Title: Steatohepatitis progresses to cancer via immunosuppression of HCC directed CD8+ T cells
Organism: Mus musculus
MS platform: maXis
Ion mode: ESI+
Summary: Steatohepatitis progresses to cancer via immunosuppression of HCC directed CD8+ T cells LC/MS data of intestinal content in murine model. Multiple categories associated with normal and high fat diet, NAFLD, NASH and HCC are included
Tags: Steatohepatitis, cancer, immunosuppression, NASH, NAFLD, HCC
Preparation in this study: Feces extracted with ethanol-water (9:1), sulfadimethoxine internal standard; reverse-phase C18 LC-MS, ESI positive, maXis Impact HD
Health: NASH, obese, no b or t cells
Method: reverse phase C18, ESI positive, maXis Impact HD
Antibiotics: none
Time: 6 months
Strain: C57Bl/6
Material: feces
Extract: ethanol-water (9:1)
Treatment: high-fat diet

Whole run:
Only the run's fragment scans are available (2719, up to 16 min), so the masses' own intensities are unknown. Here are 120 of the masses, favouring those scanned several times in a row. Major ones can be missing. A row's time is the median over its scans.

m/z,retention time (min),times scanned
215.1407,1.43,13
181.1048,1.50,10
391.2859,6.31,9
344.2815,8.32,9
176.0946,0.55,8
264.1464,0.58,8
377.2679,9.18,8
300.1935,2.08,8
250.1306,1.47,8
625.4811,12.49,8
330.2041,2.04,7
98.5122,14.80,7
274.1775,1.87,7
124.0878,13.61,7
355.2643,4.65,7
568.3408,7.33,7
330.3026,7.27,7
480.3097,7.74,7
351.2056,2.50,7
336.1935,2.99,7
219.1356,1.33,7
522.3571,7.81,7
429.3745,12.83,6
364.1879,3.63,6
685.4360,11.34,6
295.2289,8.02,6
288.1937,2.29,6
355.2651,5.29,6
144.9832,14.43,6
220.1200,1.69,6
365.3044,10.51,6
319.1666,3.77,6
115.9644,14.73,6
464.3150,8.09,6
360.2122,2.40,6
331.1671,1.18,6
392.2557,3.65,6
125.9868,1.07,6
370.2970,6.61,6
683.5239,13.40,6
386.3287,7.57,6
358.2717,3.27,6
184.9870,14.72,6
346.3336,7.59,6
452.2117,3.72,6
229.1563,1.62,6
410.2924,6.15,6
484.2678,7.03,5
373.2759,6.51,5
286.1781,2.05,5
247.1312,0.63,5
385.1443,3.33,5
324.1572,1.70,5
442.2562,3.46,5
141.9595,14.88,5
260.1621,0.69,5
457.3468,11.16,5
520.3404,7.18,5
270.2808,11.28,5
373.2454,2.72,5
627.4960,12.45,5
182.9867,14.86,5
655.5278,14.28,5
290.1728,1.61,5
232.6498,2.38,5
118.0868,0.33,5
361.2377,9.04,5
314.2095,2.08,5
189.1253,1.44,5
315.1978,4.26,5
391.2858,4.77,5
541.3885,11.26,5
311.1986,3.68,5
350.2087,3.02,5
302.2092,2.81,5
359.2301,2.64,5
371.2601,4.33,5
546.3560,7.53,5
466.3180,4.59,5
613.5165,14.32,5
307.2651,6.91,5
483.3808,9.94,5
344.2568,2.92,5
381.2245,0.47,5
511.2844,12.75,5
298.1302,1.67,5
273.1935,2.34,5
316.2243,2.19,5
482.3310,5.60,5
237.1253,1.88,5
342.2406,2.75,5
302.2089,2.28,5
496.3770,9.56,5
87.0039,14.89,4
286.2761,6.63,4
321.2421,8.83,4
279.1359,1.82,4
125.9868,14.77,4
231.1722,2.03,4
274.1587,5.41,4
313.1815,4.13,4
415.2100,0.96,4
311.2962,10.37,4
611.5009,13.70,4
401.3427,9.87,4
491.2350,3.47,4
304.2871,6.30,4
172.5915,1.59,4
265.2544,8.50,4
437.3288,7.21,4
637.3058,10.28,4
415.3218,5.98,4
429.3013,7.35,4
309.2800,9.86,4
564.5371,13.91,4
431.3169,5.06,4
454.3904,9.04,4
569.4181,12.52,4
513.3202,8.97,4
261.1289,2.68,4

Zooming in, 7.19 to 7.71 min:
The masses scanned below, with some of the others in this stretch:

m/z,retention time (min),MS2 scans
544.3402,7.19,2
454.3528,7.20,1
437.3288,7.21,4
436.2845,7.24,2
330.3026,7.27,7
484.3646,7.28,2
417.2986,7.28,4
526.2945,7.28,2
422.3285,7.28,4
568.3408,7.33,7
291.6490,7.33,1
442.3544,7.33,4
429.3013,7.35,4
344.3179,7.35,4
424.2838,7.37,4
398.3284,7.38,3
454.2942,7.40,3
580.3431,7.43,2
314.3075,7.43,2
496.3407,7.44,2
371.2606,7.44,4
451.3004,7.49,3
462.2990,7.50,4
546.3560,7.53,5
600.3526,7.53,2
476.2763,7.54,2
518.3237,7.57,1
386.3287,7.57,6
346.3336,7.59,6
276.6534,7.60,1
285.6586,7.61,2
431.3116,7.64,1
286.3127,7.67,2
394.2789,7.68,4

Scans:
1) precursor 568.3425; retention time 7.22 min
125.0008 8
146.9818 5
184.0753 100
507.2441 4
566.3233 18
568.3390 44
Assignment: Composition C30H51NO7P+; not identified further. Likely class: Glycerophospholipids.
Peaks: 125.0008 C2H6O4P+; 568.3390 C30H51NO7P+ (precursor)

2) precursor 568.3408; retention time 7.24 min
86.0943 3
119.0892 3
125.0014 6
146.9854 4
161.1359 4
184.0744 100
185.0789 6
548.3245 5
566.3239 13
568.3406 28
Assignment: Composition C30H51NO7P+; not identified further. Likely class: Glycerophospholipids.
Peaks: 125.0014 C2H6O4P+; 146.9854 C4H4O4P+; 568.3406 C30H51NO7P+ (precursor)

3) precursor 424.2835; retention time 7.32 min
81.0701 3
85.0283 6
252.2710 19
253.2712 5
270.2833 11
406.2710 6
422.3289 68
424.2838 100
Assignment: Ion formula probably C20H43NO6P+.

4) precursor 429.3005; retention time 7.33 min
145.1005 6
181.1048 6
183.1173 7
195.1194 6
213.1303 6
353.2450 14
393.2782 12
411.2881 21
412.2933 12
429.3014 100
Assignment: Ion formula probably C27H41O4+.
Peaks: 145.1005 C11H13+; 183.1173 C14H15+; 195.1194 C15H15+; 213.1303 C15H17O+; 353.2450 C24H33O2+ loss of C3H8O2; 393.2782 C27H37O2+ loss of 2 H2O; 411.2881 C27H39O3+ loss of H2O; 429.3014 C27H41O4+ (precursor)

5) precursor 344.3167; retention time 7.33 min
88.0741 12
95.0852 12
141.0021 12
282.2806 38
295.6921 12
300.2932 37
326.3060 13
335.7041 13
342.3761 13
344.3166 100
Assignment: Ion formula probably C20H42NO3+.

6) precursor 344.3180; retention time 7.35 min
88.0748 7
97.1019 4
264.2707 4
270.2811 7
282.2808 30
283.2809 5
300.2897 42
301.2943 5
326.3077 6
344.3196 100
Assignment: Composition C20H42NO3+; not identified further.
Peaks: 88.0748 C4H10NO+; 97.1019 C7H13+; 264.2707 C18H34N+; 270.2811 C17H36NO+ loss of C3H6O2; 282.2808 C18H36NO+ loss of C2H6O2; 300.2897 C18H38NO2+ loss of C2H4O; 326.3077 C20H40NO2+ loss of H2O; 344.3196 C20H42NO3+ (precursor)

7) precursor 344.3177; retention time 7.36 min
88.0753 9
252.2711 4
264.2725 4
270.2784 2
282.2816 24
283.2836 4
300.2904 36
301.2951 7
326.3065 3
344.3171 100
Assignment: Ion C20H42NO3+, likely [M+H]+ of C20H41NO3; structure open.
Ranked candidates for C20H41NO3 [M+H]+: 4-(hydroxymethyl)-2-methyl-6-tetradecyl-1,3-oxazinan-5-ol, CCCCCCCCCCCCCCC1OC(C)NC(CO)C1O: 0.10; not listed: 0.90
Peaks: 88.0753 C4H10NO+; 252.2711 C17H34N+ loss of C3H8O3; 264.2725 C18H34N+; 270.2784 C17H36NO+ loss of C3H6O2; 282.2816 C18H36NO+ loss of C2H6O2; 300.2904 C18H38NO2+ loss of C2H4O; 326.3065 C20H40NO2+ loss of H2O; 344.3171 C20H42NO3+ (precursor)

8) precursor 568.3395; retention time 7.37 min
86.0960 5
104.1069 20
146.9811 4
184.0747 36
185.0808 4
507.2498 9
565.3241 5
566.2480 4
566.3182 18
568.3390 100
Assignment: A weak lead: LPC 22:6, C30H50NO7P, [M+H]+.
Peaks: 86.0960 C5H12N+; 104.1069 C5H14NO+; 568.3390 C30H51NO7P+ (precursor)

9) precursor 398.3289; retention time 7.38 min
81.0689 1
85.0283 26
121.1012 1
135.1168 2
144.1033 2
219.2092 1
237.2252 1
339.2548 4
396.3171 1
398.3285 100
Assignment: Ion C23H44NO4+, likely [M]+ of C23H44NO4; structure open. Likely class: Fatty Acyls.
Peaks: 85.0283 C4H5O2+; 121.1012 C9H13+; 135.1168 C10H15+; 144.1033 C7H14NO2+; 219.2092 C16H27+; 237.2252 C16H29O+; 339.2548 C20H35O4+ loss of C3H9N; 398.3285 C23H44NO4+ (precursor)

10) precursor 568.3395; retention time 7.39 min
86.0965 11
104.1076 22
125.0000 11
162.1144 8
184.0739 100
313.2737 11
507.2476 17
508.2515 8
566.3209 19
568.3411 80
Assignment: [M+H]+ of LPC 22:6, C30H50NO7P (rule-based lipid annotation).
Peaks: 86.0965 C5H12N+; 104.1076 C5H14NO+; 125.0000 C2H6O4P+; 162.1144 C7H16NO3+; 184.0739 C5H15NO4P+; 313.2737 C19H37O3+; 568.3411 C30H51NO7P+ (precursor)

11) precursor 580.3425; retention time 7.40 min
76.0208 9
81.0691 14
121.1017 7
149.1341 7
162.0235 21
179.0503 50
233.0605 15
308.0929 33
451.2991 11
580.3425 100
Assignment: [M+H]+ of C30H49N3O6S; a weak lead is CC(C)=CCCC(C)=CCCC(C)=CCCC(C)=CCSCC(NC(=O)CCC(N)C(=O)O)C(=O)NCC(=O)O or something close to it.
Peaks: 76.0208 C2H6NS+; 81.0691 C6H9+; 121.1017 C9H13+; 149.1341 C11H17+; 162.0235 C5H8NO3S+; 580.3425 C30H50N3O6S+ (precursor)

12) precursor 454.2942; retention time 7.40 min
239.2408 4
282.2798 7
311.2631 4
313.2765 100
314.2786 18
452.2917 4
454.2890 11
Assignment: Lipid: LPE 16:0 (C21H44NO7P, [M+H]+).
Peaks: 239.2408 C16H31O+; 282.2798 C18H36NO+; 313.2765 C19H37O3+

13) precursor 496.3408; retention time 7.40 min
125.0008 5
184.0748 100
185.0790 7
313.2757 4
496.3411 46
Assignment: Composition C24H51NO7P+; not identified further. Likely class: Glycerophospholipids.
Peaks: 125.0008 C2H6O4P+; 496.3411 C24H51NO7P+ (precursor)

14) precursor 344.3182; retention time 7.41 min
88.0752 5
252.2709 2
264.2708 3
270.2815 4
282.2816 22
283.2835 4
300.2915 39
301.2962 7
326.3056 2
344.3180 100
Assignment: Ion C20H42NO3+, likely [M+H]+ of C20H41NO3; structure open.
Ranked candidates for C20H41NO3 [M+H]+: 4-(hydroxymethyl)-2-methyl-6-tetradecyl-1,3-oxazinan-5-ol, CCCCCCCCCCCCCCC1OC(C)NC(CO)C1O: 0.10; not listed: 0.90
Peaks: 88.0752 C4H10NO+; 252.2709 C17H34N+ loss of C3H8O3; 264.2708 C18H34N+; 270.2815 C17H36NO+ loss of C3H6O2; 282.2816 C18H36NO+ loss of C2H6O2; 300.2915 C18H38NO2+ loss of C2H4O; 344.3180 C20H42NO3+ (precursor)

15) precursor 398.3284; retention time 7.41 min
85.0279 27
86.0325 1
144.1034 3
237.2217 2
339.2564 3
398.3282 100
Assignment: Ion C23H44NO4+, likely [M]+ of C23H44NO4; structure open. Likely class: Fatty Acyls.
Peaks: 85.0279 C4H5O2+; 144.1034 C7H14NO2+; 237.2217 C16H29O+; 339.2564 C20H35O4+ loss of C3H9N; 398.3282 C23H44NO4+ (precursor)

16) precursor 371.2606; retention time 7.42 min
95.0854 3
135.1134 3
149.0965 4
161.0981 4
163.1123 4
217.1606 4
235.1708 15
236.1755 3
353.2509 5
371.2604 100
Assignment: Composition C24H35O3+; not identified further. Likely class: Steroids and steroid derivatives. May be an in-source fragment.
Peaks: 95.0854 C7H11+; 149.0965 C10H13O+; 161.0981 C11H13O+; 163.1123 C11H15O+; 217.1606 C15H21O+; 235.1708 C15H23O2+; 353.2509 C24H33O2+ loss of H2O; 371.2604 C24H35O3+ (precursor)

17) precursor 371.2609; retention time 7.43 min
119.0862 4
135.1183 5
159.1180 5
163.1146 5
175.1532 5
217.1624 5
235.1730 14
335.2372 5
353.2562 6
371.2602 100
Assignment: Composition C24H35O3+; not identified further.
Peaks: 119.0862 C9H11+; 135.1183 C10H15+; 159.1180 C12H15+; 235.1730 C15H23O2+; 335.2372 C24H31O+ loss of 2 H2O; 371.2602 C24H35O3+ (precursor)

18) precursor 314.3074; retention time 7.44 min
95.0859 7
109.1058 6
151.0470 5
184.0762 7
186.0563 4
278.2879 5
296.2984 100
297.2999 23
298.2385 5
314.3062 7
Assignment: Ion C19H40NO2+, likely [M+H]+ of C19H39NO2; structure open.
Peaks: 95.0859 C7H11+; 278.2879 C19H36N+ loss of 2 H2O; 296.2984 C19H38NO+ loss of H2O; 314.3062 C19H40NO2+ (precursor)

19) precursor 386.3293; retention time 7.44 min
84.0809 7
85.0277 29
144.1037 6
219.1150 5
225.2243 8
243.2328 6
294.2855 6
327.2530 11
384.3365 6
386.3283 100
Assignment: Level 3: CAR 15:0 | C22H43NO4 | [M+H]+.
Peaks: 84.0809 C5H10N+; 85.0277 C4H5O2+; 144.1037 C7H14NO2+; 225.2243 C15H29O+; 243.2328 C15H31O2+; 327.2530 C19H35O4+ loss of C3H9N; 386.3283 C22H44NO4+ (precursor)

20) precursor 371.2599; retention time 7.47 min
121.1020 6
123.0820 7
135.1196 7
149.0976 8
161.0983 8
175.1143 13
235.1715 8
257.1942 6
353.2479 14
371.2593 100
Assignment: Ion formula probably C24H35O3+.
Peaks: 121.1020 C9H13+; 123.0820 C8H11O+; 149.0976 C10H13O+; 161.0983 C11H13O+; 175.1143 C12H15O+; 235.1715 C15H23O2+; 257.1942 C18H25O+; 353.2479 C24H33O2+ loss of H2O; 371.2593 C24H35O3+ (precursor)

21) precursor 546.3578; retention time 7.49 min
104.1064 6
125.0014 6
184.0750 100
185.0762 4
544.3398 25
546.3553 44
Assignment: [M+H]+ of LPC 20:3, C28H52NO7P (rule-based lipid annotation).
Peaks: 104.1064 C5H14NO+; 125.0014 C2H6O4P+; 546.3553 C28H53NO7P+ (precursor)

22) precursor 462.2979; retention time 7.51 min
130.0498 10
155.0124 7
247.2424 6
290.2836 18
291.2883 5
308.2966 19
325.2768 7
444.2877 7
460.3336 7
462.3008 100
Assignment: Ion formula probably C23H45NO6P+. This scan alone may not settle the call.
Peaks: 130.0498 C5H8NO3+; 247.2424 C18H31+; 290.2836 C20H36N+; 308.2966 C20H38NO+; 325.2768 C20H37O3+; 444.2877 C23H43NO5P+ loss of H2O; 462.3008 C23H45NO6P+ (precursor)

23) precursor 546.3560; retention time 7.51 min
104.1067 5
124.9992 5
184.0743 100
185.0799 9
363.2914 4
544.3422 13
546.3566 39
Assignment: Lipid: LPC 20:3 (C28H52NO7P, [M+H]+).
Peaks: 104.1067 C5H14NO+; 124.9992 C2H6O4P+; 184.0743 C5H15NO4P+; 546.3566 C28H53NO7P+ (precursor)

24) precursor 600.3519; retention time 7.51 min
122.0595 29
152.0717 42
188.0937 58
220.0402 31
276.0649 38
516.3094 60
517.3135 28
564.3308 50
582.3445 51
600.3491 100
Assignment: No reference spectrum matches. Formula candidates: C29H50N3O10+, score 0.25. Neutral losses: H2O to 582.3445, 2 H2O to 564.3308.

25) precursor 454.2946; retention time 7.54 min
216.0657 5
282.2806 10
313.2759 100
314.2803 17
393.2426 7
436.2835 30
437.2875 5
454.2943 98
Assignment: lysophosphatidylethanolamine; LPE 16:0; C21H44NO7P; [M+H]+. The spectrum gives chain length, not branching or attachment site.
Peaks: 282.2806 C18H36NO+; 313.2759 C19H37O3+; 393.2426 C19H38O6P+ loss of C2H7NO; 436.2835 C21H43NO6P+ loss of H2O; 454.2943 C21H45NO7P+ (precursor)

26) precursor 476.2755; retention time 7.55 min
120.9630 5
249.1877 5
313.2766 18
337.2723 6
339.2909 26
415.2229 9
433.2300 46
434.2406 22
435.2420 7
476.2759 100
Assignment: A weak lead: LPE 16:0, C21H44NO7P, [M+Na]+.
Peaks: 249.1877 C16H25O2+; 313.2766 C19H37O3+; 337.2723 C19H38NaO3+; 339.2909 C19H40NaO3+; 415.2229 C19H37NaO6P+ loss of C2H7NO; 433.2300 C19H39NaO7P+ loss of C2H5N; 476.2759 C21H44NNaO7P+ (precursor)

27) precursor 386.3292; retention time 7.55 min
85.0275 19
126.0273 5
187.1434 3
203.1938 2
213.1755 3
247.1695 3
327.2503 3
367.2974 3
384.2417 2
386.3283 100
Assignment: Level 3: CAR 15:0 | C22H43NO4 | [M+H]+.
Peaks: 85.0275 C4H5O2+; 386.3283 C22H44NO4+ (precursor)

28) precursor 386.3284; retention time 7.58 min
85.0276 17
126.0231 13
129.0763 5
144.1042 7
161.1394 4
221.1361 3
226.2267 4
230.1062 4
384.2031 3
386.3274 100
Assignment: acylcarnitine; CAR 15:0; C22H43NO4; [M+H]+.
Peaks: 85.0276 C4H5O2+; 144.1042 C7H14NO2+; 386.3274 C22H44NO4+ (precursor)

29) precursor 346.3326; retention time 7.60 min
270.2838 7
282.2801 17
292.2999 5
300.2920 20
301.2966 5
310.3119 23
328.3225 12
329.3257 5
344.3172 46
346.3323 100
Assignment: Ion C20H44NO3+, likely [M+H]+ of C20H43NO3; structure open.
Peaks: 282.2801 C18H36NO+; 292.2999 C20H38N+ loss of 3 H2O; 300.2920 C18H38NO2+ loss of C2H6O; 310.3119 C20H40NO+ loss of 2 H2O; 328.3225 C20H42NO2+ loss of H2O; 346.3323 C20H44NO3+ (precursor)

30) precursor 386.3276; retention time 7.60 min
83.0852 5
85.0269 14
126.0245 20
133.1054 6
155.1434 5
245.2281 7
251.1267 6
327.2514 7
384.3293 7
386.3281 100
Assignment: Ion formula probably C22H44NO4+. This scan alone may not settle the call.

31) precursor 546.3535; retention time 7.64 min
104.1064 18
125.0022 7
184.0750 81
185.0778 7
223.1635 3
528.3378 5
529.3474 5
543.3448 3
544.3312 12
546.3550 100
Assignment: A weak lead: LPC 20:3, C28H52NO7P, [M+H]+. This scan alone may not settle the call.
Peaks: 104.1064 C5H14NO+; 125.0022 C2H6O4P+; 546.3550 C28H53NO7P+ (precursor)

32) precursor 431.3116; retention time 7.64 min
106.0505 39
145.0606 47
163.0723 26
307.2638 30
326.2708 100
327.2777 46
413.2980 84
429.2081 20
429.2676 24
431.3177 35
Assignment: Ion formula probably C22H43N2O6+. This scan alone may not settle the call.
Peaks: 106.0505 C3H8NO3+; 145.0606 C5H9N2O3+; 163.0723 C5H11N2O4+; 326.2708 C19H36NO3+; 413.2980 C22H41N2O5+ loss of H2O; 431.3177 C22H43N2O6+ (precursor)

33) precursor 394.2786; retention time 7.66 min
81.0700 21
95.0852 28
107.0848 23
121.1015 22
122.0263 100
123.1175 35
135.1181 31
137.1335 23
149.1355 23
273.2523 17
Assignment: Ion formula probably C23H40NO2S+.
Ranked candidates for C23H39NO2S [M+H]+: S-geranylgeranyl-cysteine, CC(C)=CCCC(C)=CCCC(C)=CCCC(C)=CCSCC(N)C(=O)O: 0.39; CC(C)=CCCC(C)=CCCC(C)=CCCC(C)=CCOC(=O)C(N)CS: 0.05; CC(C)=CCCC(C)=CCCC(C)=CCCC(C)=CCOC(=S)NC(C)O: 0.04; not listed: 0.52
Peaks: 81.0700 C6H9+; 95.0852 C7H11+; 107.0848 C8H11+; 121.1015 C9H13+; 122.0263 C3H8NO2S+; 123.1175 C9H15+; 135.1181 C10H15+; 137.1335 C10H17+

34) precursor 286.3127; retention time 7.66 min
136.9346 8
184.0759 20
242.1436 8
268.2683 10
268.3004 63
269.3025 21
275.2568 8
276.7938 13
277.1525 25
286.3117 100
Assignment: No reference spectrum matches. No confident formula. Neutral losses: H2O to 268.3004.

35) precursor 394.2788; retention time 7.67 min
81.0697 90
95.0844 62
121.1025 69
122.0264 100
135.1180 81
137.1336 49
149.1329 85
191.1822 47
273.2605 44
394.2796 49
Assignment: Ion C23H40NO2S+, likely [M+H]+ of C23H39NO2S; structure open. Likely class: Prenol lipids.
Ranked candidates for C23H39NO2S [M+H]+: S-geranylgeranyl-cysteine, CC(C)=CCCC(C)=CCCC(C)=CCCC(C)=CCSCC(N)C(=O)O: 0.45; CC(C)=CCCC(C)=CCC(C=C(C)CCC=C(C)C)SCC(N)C(=O)O: 0.06; CC(C)=CCCC(C)=CCCC(C)=CCCC(C)=CCNC(CS)C(=O)O: 0.06; not listed: 0.43
Peaks: 81.0697 C6H9+; 95.0844 C7H11+; 121.1025 C9H13+; 122.0264 C3H8NO2S+; 135.1180 C10H15+; 137.1336 C10H17+; 149.1329 C11H17+; 191.1822 C14H23+; 394.2796 C23H40NO2S+ (precursor)

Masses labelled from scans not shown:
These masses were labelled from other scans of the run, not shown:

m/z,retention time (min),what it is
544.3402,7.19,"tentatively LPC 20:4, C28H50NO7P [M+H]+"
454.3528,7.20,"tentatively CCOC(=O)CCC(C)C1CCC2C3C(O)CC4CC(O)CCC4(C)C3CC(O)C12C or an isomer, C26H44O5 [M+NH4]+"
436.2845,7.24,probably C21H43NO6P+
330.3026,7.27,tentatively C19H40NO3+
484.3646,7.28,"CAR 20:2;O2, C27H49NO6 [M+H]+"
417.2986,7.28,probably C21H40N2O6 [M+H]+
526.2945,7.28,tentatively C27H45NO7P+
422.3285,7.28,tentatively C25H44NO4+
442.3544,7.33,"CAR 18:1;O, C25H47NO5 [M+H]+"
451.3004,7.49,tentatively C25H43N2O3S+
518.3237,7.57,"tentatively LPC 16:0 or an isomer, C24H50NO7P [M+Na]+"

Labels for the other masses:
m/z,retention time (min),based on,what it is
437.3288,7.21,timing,probably [M+H]+ of the molecule that gives 454.3528 (C26H44O5)
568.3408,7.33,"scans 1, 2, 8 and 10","LPC 22:6, C30H50NO7P [M+H]+"
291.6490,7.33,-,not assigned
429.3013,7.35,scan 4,tentatively C27H41O4+
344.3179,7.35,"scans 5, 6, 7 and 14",probably C20H41NO3 [M+H]+
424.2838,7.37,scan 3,tentatively C20H43NO6P+
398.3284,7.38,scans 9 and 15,probably C23H44NO4 [M]+
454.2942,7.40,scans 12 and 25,"LPE 16:0, C21H44NO7P [M+H]+"
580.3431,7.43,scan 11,"tentatively CC(C)=CCCC(C)=CCCC(C)=CCCC(C)=CCSCC(NC(=O)CCC(N)C(=O)O)C(=O)NCC(=O)O or an isomer, C30H49N3O6S [M+H]+"
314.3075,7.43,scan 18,probably C19H39NO2 [M+H]+
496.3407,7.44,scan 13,C24H51NO7P+
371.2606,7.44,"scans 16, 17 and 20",C24H35O3+
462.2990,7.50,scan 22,tentatively C23H45NO6P+
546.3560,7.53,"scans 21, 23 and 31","LPC 20:3, C28H52NO7P [M+H]+"
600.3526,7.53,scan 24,not assigned
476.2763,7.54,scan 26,"tentatively LPE 16:0, C21H44NO7P [M+Na]+"
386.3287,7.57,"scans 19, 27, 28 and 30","CAR 15:0, C22H43NO4 [M+H]+"
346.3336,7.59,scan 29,probably C20H43NO3 [M+H]+
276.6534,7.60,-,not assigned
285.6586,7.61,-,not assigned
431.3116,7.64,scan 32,tentatively C22H43N2O6+
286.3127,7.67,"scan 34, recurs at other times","not assigned (perhaps background, or a peak's tail)"
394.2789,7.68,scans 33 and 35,probably C23H39NO2S [M+H]+

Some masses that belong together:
- At 7.20 min, 2 masses probably come from one molecule, tentatively CCOC(=O)CCC(C)C1CCC2C3C(O)CC4CC(O)CCC4(C)C3CC(O)C12C or an isomer (C26H44O5): 454.3528 [M+NH4]+ and 437.3288 [M+H]+.